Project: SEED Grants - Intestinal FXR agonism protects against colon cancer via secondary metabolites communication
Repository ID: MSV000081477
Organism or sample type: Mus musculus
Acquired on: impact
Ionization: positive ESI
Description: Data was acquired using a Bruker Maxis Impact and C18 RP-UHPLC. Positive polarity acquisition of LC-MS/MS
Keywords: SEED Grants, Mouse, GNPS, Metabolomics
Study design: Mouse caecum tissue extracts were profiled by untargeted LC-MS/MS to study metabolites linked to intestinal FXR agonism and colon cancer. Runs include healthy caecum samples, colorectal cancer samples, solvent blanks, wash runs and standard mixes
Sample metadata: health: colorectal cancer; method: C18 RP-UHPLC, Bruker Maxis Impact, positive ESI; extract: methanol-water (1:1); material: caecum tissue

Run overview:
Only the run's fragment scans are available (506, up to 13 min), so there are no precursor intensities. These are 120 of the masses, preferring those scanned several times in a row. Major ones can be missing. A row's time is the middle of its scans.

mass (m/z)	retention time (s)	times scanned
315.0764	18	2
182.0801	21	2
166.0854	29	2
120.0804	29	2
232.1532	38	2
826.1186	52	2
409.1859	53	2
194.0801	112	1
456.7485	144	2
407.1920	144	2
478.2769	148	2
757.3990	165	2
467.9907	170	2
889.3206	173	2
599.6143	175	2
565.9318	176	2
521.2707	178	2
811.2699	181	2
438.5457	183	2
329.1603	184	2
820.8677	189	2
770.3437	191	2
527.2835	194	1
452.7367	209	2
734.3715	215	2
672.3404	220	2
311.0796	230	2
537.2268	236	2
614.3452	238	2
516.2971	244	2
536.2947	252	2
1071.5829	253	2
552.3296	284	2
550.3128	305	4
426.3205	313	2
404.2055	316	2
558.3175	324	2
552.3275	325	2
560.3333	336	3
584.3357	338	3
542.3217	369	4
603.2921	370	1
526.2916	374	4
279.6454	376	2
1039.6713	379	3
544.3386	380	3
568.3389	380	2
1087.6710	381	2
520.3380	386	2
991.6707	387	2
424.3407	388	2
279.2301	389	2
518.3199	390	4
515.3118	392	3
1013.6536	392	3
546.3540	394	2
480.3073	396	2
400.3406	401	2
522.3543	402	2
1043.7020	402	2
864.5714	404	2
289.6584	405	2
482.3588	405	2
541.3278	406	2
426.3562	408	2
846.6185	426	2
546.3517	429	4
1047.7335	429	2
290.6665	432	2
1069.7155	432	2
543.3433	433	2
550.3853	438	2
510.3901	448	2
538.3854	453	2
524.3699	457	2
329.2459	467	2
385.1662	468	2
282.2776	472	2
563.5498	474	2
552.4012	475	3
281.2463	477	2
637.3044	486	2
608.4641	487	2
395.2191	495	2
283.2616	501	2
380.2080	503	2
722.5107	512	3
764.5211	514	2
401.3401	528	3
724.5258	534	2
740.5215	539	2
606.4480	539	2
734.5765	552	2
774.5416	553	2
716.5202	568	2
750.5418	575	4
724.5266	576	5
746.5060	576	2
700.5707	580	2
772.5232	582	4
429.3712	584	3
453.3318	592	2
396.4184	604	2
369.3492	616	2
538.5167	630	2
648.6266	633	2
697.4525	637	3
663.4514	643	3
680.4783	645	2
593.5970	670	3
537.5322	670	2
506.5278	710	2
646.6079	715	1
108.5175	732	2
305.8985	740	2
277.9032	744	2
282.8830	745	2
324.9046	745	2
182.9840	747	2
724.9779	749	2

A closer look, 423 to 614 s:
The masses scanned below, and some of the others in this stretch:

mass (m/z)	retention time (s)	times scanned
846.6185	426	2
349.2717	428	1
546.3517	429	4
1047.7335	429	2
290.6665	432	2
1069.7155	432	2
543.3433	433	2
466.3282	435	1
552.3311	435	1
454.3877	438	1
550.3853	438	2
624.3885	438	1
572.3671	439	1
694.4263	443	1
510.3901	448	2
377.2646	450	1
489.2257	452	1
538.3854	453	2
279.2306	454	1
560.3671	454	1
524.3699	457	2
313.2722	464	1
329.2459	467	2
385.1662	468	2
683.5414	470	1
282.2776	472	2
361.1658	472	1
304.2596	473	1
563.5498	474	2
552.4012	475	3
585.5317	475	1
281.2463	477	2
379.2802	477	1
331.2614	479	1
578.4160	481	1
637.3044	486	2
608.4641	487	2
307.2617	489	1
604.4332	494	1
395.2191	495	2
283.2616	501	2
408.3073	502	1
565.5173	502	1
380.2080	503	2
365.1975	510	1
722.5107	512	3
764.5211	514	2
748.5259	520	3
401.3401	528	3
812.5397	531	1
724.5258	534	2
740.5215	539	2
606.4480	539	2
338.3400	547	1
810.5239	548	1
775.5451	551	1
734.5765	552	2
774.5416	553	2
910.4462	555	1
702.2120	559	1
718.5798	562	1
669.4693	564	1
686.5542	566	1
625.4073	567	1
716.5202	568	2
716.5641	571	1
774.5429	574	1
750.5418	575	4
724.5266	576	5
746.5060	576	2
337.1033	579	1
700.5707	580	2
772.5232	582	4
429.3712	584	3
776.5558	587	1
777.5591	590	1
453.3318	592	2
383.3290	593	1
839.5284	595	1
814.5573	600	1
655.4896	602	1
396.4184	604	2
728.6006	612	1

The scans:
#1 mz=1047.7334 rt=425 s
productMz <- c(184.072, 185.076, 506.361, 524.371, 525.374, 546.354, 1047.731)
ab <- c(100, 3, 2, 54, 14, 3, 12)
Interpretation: Best ion formula, uncertain: C52H109N2O14P2+.
Peak assignments:
- 184.072 C5H15NO4P+
- 1047.731 C52H109N2O14P2+ precursor

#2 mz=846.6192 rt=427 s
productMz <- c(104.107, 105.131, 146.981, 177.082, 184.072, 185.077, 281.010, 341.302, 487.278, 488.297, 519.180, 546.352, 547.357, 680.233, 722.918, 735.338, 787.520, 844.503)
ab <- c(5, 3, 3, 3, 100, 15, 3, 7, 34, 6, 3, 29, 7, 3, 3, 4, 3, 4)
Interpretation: Best ion formula, uncertain: C46H89NO10P+.
Peak assignments:
- 104.107 C5H14NO+
- 184.072 C5H15NO4P+
- 341.302 C21H41O3+
- 487.278 C25H44O7P+
- 488.297 C21H47NO9P+
- 546.352 C28H53NO7P+

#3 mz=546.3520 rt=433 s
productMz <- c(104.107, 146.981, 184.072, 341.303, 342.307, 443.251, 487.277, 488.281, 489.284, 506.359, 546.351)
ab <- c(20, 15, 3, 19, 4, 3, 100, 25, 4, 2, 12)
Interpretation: LPC 18:0, C26H54NO7P, [M+Na]+ (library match).
Peak assignments:
- 104.107 C5H14NO+
- 146.981 C2H5NaO4P+
- 341.303 C21H41O3+
- 487.277 C23H45NaO7P+ (C3H9N lost)
- 546.351 C26H54NNaO7P+ precursor

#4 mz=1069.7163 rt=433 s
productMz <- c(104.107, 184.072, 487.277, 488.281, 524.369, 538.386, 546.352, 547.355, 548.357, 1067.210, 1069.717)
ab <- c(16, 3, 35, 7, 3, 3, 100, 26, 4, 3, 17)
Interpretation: Elutes with scan 3, and together they fit one molecule, C26H54NO7P, as [M+Na]+ there and [2M+Na]+ here. So this ion is probably C52H108N2NaO14P2+.

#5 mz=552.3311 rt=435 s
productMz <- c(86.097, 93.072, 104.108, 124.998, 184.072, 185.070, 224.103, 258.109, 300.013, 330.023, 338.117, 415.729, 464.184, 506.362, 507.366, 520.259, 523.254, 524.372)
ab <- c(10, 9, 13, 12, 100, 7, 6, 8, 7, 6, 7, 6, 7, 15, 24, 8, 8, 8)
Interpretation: Best ion formula, uncertain: C26H51NO9P+. A better scan would help confirm this.
Peak assignments:
- 124.998 C2H6O4P+
- 184.072 C5H15NO4P+
- 224.103 C8H19NO4P+
- 258.109 C8H21NO6P+

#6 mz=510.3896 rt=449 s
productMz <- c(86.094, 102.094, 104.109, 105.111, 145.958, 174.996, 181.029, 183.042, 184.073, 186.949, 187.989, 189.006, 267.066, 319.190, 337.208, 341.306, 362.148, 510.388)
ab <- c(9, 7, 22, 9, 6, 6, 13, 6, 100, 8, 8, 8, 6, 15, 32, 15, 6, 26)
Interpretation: C26H57NO6P+; most likely C26H56NO6P as [M+H]+. No structure assigned.
Peak assignments:
- 183.042 C5H12O5P+
- 184.073 C5H15NO4P+
- 341.306 C24H39N+•
- 510.388 C26H57NO6P+ precursor

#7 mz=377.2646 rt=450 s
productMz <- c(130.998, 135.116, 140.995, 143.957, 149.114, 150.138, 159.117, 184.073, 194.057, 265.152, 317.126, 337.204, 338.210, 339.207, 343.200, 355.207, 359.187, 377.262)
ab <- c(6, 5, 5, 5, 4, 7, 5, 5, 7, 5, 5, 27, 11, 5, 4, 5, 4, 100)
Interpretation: By mass alone: 135.116 C10H15+. Formula: undetermined. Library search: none.

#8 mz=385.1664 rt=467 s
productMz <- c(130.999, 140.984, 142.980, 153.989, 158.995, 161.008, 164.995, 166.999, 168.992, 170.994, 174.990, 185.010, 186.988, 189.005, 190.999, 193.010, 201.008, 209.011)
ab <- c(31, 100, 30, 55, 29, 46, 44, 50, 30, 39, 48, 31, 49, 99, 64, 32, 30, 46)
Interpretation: Likely metal adduct ion.

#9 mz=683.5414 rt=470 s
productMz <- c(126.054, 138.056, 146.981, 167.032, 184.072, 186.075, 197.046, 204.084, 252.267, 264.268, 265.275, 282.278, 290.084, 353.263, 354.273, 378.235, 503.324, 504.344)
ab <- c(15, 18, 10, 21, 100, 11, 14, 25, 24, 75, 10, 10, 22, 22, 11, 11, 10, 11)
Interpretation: Formula: undetermined. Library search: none.

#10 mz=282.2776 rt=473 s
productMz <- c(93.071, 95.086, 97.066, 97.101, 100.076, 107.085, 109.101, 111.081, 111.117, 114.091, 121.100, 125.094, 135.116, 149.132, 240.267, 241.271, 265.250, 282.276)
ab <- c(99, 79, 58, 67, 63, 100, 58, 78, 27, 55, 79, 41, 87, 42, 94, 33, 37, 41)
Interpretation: C18H36NO+; most likely C18H35NO as [M+H]+. No structure assigned.
Peak assignments:
- 95.086 C7H11+
- 97.101 C7H13+
- 100.076 C5H10NO+
- 107.085 C8H11+
- 109.101 C8H13+
- 111.081 C7H11O+
- 111.117 C8H15+
- 114.091 C6H12NO+
- 121.100 C9H13+
- 135.116 C10H15+
- 149.132 C11H17+
- 240.267 C16H34N+ (C2H2O lost)
- 265.250 C18H33O+ (NH3 lost)
- 282.276 C18H36NO+ precursor

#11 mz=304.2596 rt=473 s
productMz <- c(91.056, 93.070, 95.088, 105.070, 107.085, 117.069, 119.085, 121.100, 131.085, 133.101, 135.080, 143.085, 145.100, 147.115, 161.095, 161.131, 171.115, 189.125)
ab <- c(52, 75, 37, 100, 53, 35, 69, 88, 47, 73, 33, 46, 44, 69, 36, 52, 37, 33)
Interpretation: Elutes with scan 10, and together they fit one molecule, C18H35NO, as [M+H]+ there and [M+Na]+ here. Probably FA 18:1 amide, C18H35NO, as [M+Na]+. This ion alone may not settle the call.
Peak assignments:
- 93.070 C7H9+
- 105.070 C8H9+
- 107.085 C8H11+
- 119.085 C9H11+
- 121.100 C9H13+
- 133.101 C10H13+
- 161.131 C12H17+

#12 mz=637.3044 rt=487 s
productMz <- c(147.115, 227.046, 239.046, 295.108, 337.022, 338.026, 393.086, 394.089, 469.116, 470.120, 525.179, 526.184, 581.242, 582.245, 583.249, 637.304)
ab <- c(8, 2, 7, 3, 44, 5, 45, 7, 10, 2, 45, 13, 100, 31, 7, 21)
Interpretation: Best ion formula, uncertain: C33H51O8P2+.
Peak assignments:
- 147.115 C11H15+
- 239.046 C11H12O4P+
- 337.022 C11H15O8P2+
- 393.086 C15H23O8P2+
- 469.116 C21H27O8P2+
- 525.179 C25H35O8P2+
- 581.242 C29H43O8P2+ (C4H8 lost)
- 637.304 C33H51O8P2+ precursor
Possible structures for C33H50O8P2 [M+H]+ (probability):
- CC(C)(C)c1ccc(OP2(=O)OCC3(CO2)COP(=O)(Oc2ccc(C(C)(C)C)cc2C(C)(C)C)OC3)c(C(C)(C)C)c1 0.47
- something else 0.53

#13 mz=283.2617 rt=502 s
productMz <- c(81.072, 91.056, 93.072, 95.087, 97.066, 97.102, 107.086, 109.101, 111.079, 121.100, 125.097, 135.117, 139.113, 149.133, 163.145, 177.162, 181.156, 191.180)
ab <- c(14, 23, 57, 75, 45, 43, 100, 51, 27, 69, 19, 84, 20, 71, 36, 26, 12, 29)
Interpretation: Best ion formula, uncertain: C18H35O2+. A better scan would help confirm this.

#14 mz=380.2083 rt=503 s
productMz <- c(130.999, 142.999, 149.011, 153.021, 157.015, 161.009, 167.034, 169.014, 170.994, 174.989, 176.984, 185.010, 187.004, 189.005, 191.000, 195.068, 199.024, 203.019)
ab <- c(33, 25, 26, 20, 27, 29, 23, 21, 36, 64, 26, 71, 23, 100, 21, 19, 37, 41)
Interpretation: Likely metal adduct ion.

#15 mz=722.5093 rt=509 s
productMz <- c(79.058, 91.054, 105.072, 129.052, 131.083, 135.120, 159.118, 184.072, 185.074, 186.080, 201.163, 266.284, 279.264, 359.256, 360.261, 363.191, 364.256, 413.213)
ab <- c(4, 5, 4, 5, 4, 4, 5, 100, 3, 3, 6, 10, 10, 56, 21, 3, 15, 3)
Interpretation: Composition C41H73NO7P+; not identified further.
Peak assignments:
- 91.054 C7H7+
- 184.072 C5H15NO4P+
- 201.163 C15H21+
- 266.284 C18H36N+
- 359.256 C23H35O3+

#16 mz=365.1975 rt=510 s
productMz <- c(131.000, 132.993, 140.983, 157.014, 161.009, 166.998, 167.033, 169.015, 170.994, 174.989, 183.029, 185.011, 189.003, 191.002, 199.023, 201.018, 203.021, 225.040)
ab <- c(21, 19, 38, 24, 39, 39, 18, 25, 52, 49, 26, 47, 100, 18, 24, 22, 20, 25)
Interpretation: Likely metal adduct ion. A better scan would help confirm this.

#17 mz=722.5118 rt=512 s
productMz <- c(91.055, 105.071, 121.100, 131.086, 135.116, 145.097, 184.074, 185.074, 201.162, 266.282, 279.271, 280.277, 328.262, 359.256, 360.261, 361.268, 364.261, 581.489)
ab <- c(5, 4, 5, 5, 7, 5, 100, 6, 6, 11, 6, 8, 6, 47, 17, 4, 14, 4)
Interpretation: Composition C41H73NO7P+; not identified further. A better scan would help confirm this.

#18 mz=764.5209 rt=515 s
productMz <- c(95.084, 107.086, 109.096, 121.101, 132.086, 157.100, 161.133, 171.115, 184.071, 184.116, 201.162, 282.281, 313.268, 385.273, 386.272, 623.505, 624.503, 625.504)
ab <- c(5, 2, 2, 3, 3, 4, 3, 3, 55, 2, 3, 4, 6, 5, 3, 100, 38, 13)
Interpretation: Composition C43H75NO8P+; not identified further. A better scan would help confirm this.

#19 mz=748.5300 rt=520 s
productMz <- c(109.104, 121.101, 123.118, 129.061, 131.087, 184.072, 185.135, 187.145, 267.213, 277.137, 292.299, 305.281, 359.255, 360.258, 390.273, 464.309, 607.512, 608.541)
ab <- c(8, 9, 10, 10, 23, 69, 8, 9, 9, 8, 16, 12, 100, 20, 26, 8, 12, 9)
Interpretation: Losses from the precursor: C2H8NO4P to 607.512. By mass alone: 121.101 C9H13+. Formula: undetermined. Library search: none.

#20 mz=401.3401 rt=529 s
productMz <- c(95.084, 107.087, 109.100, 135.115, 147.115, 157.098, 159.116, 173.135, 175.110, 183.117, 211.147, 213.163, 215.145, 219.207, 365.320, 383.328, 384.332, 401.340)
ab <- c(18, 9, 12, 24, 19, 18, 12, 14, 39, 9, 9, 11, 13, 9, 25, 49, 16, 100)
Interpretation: Composition C27H45O2+; not identified further.

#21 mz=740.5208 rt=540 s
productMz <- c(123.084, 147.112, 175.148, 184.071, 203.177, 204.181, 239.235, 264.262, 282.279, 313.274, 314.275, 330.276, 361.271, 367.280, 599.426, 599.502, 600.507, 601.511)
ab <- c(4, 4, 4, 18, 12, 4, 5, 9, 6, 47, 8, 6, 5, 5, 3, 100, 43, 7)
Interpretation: Composition C41H75NO8P+; not identified further. Likely class: Glycerophospholipids.
Peak assignments:
- 175.148 C13H19+
- 239.235 C16H31O+
- 282.279 C18H36NO+
- 313.274 C19H37O3+
- 330.276 C22H36NO+
- 361.271 C23H37O3+
- 599.502 C39H67O4+

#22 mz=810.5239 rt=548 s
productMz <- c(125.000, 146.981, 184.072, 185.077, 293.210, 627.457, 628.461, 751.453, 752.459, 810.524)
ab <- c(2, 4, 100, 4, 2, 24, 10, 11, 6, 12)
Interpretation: Composition C42H78NNaO10P+; not identified further. This ion alone may not settle the call.
Peak assignments:
- 146.981 C2H5NaO4P+
- 810.524 C42H78NNaO10P+ precursor

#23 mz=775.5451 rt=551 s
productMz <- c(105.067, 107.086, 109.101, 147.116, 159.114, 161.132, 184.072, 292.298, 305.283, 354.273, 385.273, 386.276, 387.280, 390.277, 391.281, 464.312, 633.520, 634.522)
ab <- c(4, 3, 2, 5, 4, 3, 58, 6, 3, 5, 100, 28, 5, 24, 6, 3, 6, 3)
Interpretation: Composition C45H77NO7P+; not identified further. What was isolated is the M+1 isotope of that ion.

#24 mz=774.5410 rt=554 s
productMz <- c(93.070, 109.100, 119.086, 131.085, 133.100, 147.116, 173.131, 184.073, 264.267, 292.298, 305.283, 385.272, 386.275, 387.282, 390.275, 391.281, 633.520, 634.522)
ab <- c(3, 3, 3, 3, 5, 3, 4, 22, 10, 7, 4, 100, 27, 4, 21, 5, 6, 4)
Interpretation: Composition C45H77NO7P+; not identified further. Likely class: Glycerophospholipids.
Peak assignments:
- 133.100 C10H13+
- 184.073 C5H15NO4P+
- 264.267 C18H34N+
- 292.298 C20H38N+
- 305.283 C21H37O+
- 385.272 C25H37O3+
- 390.275 C20H41NO4P+

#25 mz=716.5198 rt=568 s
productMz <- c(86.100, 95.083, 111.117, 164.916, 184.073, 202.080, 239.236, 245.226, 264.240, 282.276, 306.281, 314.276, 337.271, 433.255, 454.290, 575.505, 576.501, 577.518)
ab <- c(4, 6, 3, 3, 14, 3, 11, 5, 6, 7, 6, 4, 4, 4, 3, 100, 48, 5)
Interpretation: Composition C39H75NO8P+; not identified further. A better scan would help confirm this.

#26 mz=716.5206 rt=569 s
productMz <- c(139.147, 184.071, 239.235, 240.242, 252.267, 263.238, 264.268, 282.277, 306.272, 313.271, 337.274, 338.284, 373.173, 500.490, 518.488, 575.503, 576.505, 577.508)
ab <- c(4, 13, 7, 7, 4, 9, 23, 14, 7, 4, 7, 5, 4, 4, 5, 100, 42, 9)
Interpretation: Composition C39H75NO8P+; not identified further. Likely class: Glycerophospholipids.
Peak assignments:
- 239.235 C16H31O+
- 252.267 C17H34N+
- 264.268 C18H34N+
- 282.277 C18H36NO+
- 337.274 C21H37O3+
- 338.284 C24H36N+
- 575.503 C37H67O4+

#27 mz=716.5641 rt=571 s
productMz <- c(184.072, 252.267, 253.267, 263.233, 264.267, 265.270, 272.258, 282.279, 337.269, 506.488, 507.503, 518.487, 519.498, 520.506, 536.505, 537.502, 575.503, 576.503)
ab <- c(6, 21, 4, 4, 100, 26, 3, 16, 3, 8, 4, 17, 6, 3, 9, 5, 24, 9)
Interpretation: [M+H]+ of C40H77NO9. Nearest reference: HexCer 34:1;O3; the fit is partial. Sum composition; the individual chains are not resolved.
Peak assignments:
- 252.267 C17H34N+
- 264.267 C18H34N+
- 272.258 C16H34NO2+
- 282.279 C18H36NO+
- 520.506 C34H66NO2+

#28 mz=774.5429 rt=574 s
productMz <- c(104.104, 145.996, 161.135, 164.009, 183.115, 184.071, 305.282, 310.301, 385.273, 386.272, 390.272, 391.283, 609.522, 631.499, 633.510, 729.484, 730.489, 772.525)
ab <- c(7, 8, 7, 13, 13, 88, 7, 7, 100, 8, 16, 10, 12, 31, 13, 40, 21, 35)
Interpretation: Best ion formula, uncertain: C45H77NO7P+.
Peak assignments:
- 305.282 C21H37O+
- 385.273 C25H37O3+
- 391.283 C24H39O4+
- 729.484 C43H70O7P+ (C2H7N lost)
- 730.489 C43H71O7P+•

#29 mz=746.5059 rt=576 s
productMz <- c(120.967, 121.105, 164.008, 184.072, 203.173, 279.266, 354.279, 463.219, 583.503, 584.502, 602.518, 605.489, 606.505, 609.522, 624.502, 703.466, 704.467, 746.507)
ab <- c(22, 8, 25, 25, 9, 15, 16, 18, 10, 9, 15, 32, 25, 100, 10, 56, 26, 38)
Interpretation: Best ion formula, uncertain: C41H74NNaO7P+.
Peak assignments:
- 164.008 C2H8NNaO4P+
- 354.279 C24H36NO+
- 463.219 C23H37NaO6P+
- 703.466 C39H69NaO7P+ (C2H5N lost)
- 746.507 C41H74NNaO7P+ precursor

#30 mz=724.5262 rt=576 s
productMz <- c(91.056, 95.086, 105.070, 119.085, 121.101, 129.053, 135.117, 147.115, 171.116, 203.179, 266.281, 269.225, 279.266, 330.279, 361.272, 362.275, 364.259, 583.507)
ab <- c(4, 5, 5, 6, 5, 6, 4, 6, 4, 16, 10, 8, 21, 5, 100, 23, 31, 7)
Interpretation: Tentatively the lipid PE O-36:5 (C41H74NO7P, [M+H]+).
Peak assignments:
- 95.086 C7H11+
- 105.070 C8H9+
- 119.085 C9H11+
- 121.101 C9H13+
- 129.053 C6H9O3+
- 135.117 C10H15+
- 147.115 C11H15+
- 171.116 C13H15+
- 203.179 C15H23+
- 269.225 C20H29+
- 279.266 C19H35O+
- 330.279 C22H36NO+
- 361.272 C23H37O3+
- 364.259 C18H39NO4P+
- 583.507 C39H67O3+

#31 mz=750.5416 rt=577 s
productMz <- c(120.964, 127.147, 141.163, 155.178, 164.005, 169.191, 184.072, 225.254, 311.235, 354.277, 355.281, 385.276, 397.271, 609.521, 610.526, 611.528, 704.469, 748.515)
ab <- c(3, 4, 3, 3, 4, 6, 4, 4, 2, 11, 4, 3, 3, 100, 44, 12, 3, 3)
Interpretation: Tentatively the lipid PE O-38:6 (C43H76NO7P, [M+H]+).
Peak assignments:
- 184.072 C5H15NO4P+
- 354.277 C24H36NO+
- 609.521 C41H69O3+

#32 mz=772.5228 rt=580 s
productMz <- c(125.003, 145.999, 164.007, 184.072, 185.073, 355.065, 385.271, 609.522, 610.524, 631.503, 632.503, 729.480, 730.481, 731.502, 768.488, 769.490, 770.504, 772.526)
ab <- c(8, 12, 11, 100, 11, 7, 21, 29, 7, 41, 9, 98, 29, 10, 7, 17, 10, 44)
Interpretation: Best ion formula, uncertain: C45H75NO7P+. A better scan would help confirm this.
Peak assignments:
- 145.999 C4H5NO3P+
- 184.072 C5H15NO4P+
- 609.522 C41H69O3+
- 729.480 C43H70O7P+ (C2H5N lost)
- 730.481 C42H69NO7P+ (C3H6 lost)
- 772.526 C45H75NO7P+ precursor

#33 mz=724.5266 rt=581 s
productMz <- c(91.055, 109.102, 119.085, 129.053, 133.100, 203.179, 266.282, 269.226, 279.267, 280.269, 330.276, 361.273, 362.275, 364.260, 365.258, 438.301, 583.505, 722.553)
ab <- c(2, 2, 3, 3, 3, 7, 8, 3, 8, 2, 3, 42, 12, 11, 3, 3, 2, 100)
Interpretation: Composition C41H75NO7P+; not identified further.

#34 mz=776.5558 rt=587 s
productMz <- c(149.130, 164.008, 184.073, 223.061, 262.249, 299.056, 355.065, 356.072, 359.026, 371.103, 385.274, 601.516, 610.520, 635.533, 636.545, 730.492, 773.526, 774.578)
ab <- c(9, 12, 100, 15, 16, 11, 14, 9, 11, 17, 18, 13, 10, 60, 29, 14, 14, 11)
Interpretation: Best ion formula, uncertain: C45H79NO7P+.
Peak assignments:
- 184.073 C5H15NO4P+
- 223.061 C14H9NO2+•
- 371.103 C20H20O5P+
- 601.516 C39H69O4+
- 636.545 C39H75NO3P+
- 730.492 C43H71O7P+•

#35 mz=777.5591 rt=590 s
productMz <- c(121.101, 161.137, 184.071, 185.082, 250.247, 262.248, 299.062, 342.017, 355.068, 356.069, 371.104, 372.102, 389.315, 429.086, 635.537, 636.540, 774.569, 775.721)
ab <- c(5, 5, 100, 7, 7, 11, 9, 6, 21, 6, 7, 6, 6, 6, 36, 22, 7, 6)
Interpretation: Best ion formula, uncertain: C45H79NO7P+. What was isolated is the M+1 isotope of that ion.

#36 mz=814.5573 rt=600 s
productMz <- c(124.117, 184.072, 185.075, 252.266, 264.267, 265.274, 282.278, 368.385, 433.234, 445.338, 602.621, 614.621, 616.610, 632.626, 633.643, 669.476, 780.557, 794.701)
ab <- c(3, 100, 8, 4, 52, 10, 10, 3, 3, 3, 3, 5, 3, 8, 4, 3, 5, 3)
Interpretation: Tentatively the lipid PC 36:4;O2 (C44H80NO10P, [M+H]+).
Peak assignments:
- 184.072 C5H15NO4P+
- 264.267 C18H34N+
- 282.278 C18H36NO+
- 614.621 C42H80NO+

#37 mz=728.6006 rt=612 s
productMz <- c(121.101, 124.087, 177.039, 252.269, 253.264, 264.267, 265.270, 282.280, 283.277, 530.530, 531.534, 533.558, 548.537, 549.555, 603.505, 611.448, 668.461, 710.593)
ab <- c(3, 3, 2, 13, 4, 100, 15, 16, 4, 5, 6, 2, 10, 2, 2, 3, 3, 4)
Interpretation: [M+H]+ of HexCer 18:1;O2/18:0, C42H81NO8 (rule-based lipid annotation).
Peak assignments:
- 252.269 C17H34N+
- 264.267 C18H34N+
- 548.537 C36H70NO2+
- 710.593 C42H80NO7+ (H2O lost)

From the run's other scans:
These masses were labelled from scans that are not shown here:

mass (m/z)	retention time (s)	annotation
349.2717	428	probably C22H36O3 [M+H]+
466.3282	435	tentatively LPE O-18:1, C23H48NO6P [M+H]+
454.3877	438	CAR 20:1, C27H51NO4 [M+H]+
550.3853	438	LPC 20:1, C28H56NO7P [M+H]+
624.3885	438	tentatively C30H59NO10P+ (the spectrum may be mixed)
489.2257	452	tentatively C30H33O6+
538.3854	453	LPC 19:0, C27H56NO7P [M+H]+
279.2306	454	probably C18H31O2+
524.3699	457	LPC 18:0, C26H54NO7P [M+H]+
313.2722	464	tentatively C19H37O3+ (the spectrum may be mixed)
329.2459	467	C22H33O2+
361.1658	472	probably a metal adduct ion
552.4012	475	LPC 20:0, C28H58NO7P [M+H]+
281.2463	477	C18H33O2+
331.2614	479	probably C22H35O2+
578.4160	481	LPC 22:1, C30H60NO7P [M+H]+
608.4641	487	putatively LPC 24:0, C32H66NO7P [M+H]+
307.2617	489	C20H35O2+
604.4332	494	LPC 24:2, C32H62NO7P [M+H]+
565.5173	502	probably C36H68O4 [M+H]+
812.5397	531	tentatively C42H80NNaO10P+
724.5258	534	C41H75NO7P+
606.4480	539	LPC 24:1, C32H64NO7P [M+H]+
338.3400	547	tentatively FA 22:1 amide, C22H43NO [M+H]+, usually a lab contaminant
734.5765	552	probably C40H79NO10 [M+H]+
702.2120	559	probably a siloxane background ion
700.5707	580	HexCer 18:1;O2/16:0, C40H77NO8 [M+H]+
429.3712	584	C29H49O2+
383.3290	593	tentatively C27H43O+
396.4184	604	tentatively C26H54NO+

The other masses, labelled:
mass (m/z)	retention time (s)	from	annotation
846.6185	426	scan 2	tentatively C46H89NO10P+
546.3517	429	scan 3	putatively LPC 18:0, C26H54NO7P [M+Na]+
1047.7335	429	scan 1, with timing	probably [2M+H]+ of the molecule that gives 546.3517 (putatively LPC 18:0)
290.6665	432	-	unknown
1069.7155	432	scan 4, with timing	probably [2M+Na]+ of the molecule that gives 546.3517 (putatively LPC 18:0)
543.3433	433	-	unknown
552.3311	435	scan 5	tentatively C26H51NO9P+
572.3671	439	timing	probably [M+Na]+ of the molecule that gives 550.3853 (LPC 20:1)
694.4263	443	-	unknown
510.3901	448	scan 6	probably C26H56NO6P [M+H]+
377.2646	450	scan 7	unknown
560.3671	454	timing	probably [M+Na]+ of the molecule that gives 538.3854 (LPC 19:0)
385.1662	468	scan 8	probably a metal adduct ion
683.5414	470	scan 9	unknown
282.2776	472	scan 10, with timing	probably [M+H]+ of the molecule that gives 304.2596 (likely FA 18:1 amide), usually a lab contaminant
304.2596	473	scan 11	likely FA 18:1 amide, C18H35NO [M+Na]+, usually a lab contaminant
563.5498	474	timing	probably [2M+H]+ of the molecule that gives 304.2596 (likely FA 18:1 amide), usually a lab contaminant
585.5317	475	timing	probably [2M+Na]+ of the molecule that gives 304.2596 (likely FA 18:1 amide), usually a lab contaminant
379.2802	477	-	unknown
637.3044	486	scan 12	tentatively C33H51O8P2+
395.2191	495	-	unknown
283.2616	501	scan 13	tentatively C18H35O2+
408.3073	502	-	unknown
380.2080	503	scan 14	probably a metal adduct ion
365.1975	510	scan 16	probably a metal adduct ion
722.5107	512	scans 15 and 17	C41H73NO7P+
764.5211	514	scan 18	probably C43H75NO8P+
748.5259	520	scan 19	unknown
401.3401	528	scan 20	probably C27H45O2+
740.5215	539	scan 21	C41H75NO8P+
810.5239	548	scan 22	probably C42H78NNaO10P+
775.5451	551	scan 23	perhaps an isotope peak of C45H77NO7P+
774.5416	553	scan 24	C45H77NO7P+
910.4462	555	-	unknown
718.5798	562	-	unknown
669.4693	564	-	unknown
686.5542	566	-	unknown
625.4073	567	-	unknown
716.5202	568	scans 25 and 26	probably C39H75NO8P+
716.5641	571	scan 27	tentatively HexCer 34:1;O3 or an isomer, C40H77NO9 [M+H]+
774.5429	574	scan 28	tentatively C45H77NO7P+
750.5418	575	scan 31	tentatively PE O-38:6, C43H76NO7P [M+H]+
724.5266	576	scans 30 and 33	tentatively PE O-36:5, C41H74NO7P [M+H]+
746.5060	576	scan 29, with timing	probably [M+Na]+ of the molecule that gives 724.5266 (tentatively PE O-36:5)
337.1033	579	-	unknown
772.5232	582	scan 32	tentatively C45H75NO7P+
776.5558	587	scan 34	tentatively C45H79NO7P+
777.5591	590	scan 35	perhaps an isotope peak of C45H79NO7P+
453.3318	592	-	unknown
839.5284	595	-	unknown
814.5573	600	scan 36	tentatively PC 36:4;O2, C44H80NO10P [M+H]+
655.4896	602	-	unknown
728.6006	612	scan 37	HexCer 18:1;O2/18:0, C42H81NO8 [M+H]+

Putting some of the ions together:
- At 429 s, 3 masses probably come from one molecule, putatively LPC 18:0 (C26H54NO7P): 546.3517 [M+Na]+, 1047.7335 [2M+H]+ and 1069.7155 [2M+Na]+.
- At 438 s, 2 masses probably come from one molecule, LPC 20:1 (C28H56NO7P): 550.3853 [M+H]+ and 572.3671 [M+Na]+.
- At 453 s, 2 masses probably come from one molecule, LPC 19:0 (C27H56NO7P): 538.3854 [M+H]+ and 560.3671 [M+Na]+.
- At 473 s, 4 masses probably come from one molecule, likely FA 18:1 amide (C18H35NO), usually a lab contaminant: 304.2596 [M+Na]+, 282.2776 [M+H]+, 563.5498 [2M+H]+ and 585.5317 [2M+Na]+.
- At 576 s, 2 masses probably come from one molecule, tentatively PE O-36:5 (C41H74NO7P): 724.5266 [M+H]+ and 746.5060 [M+Na]+.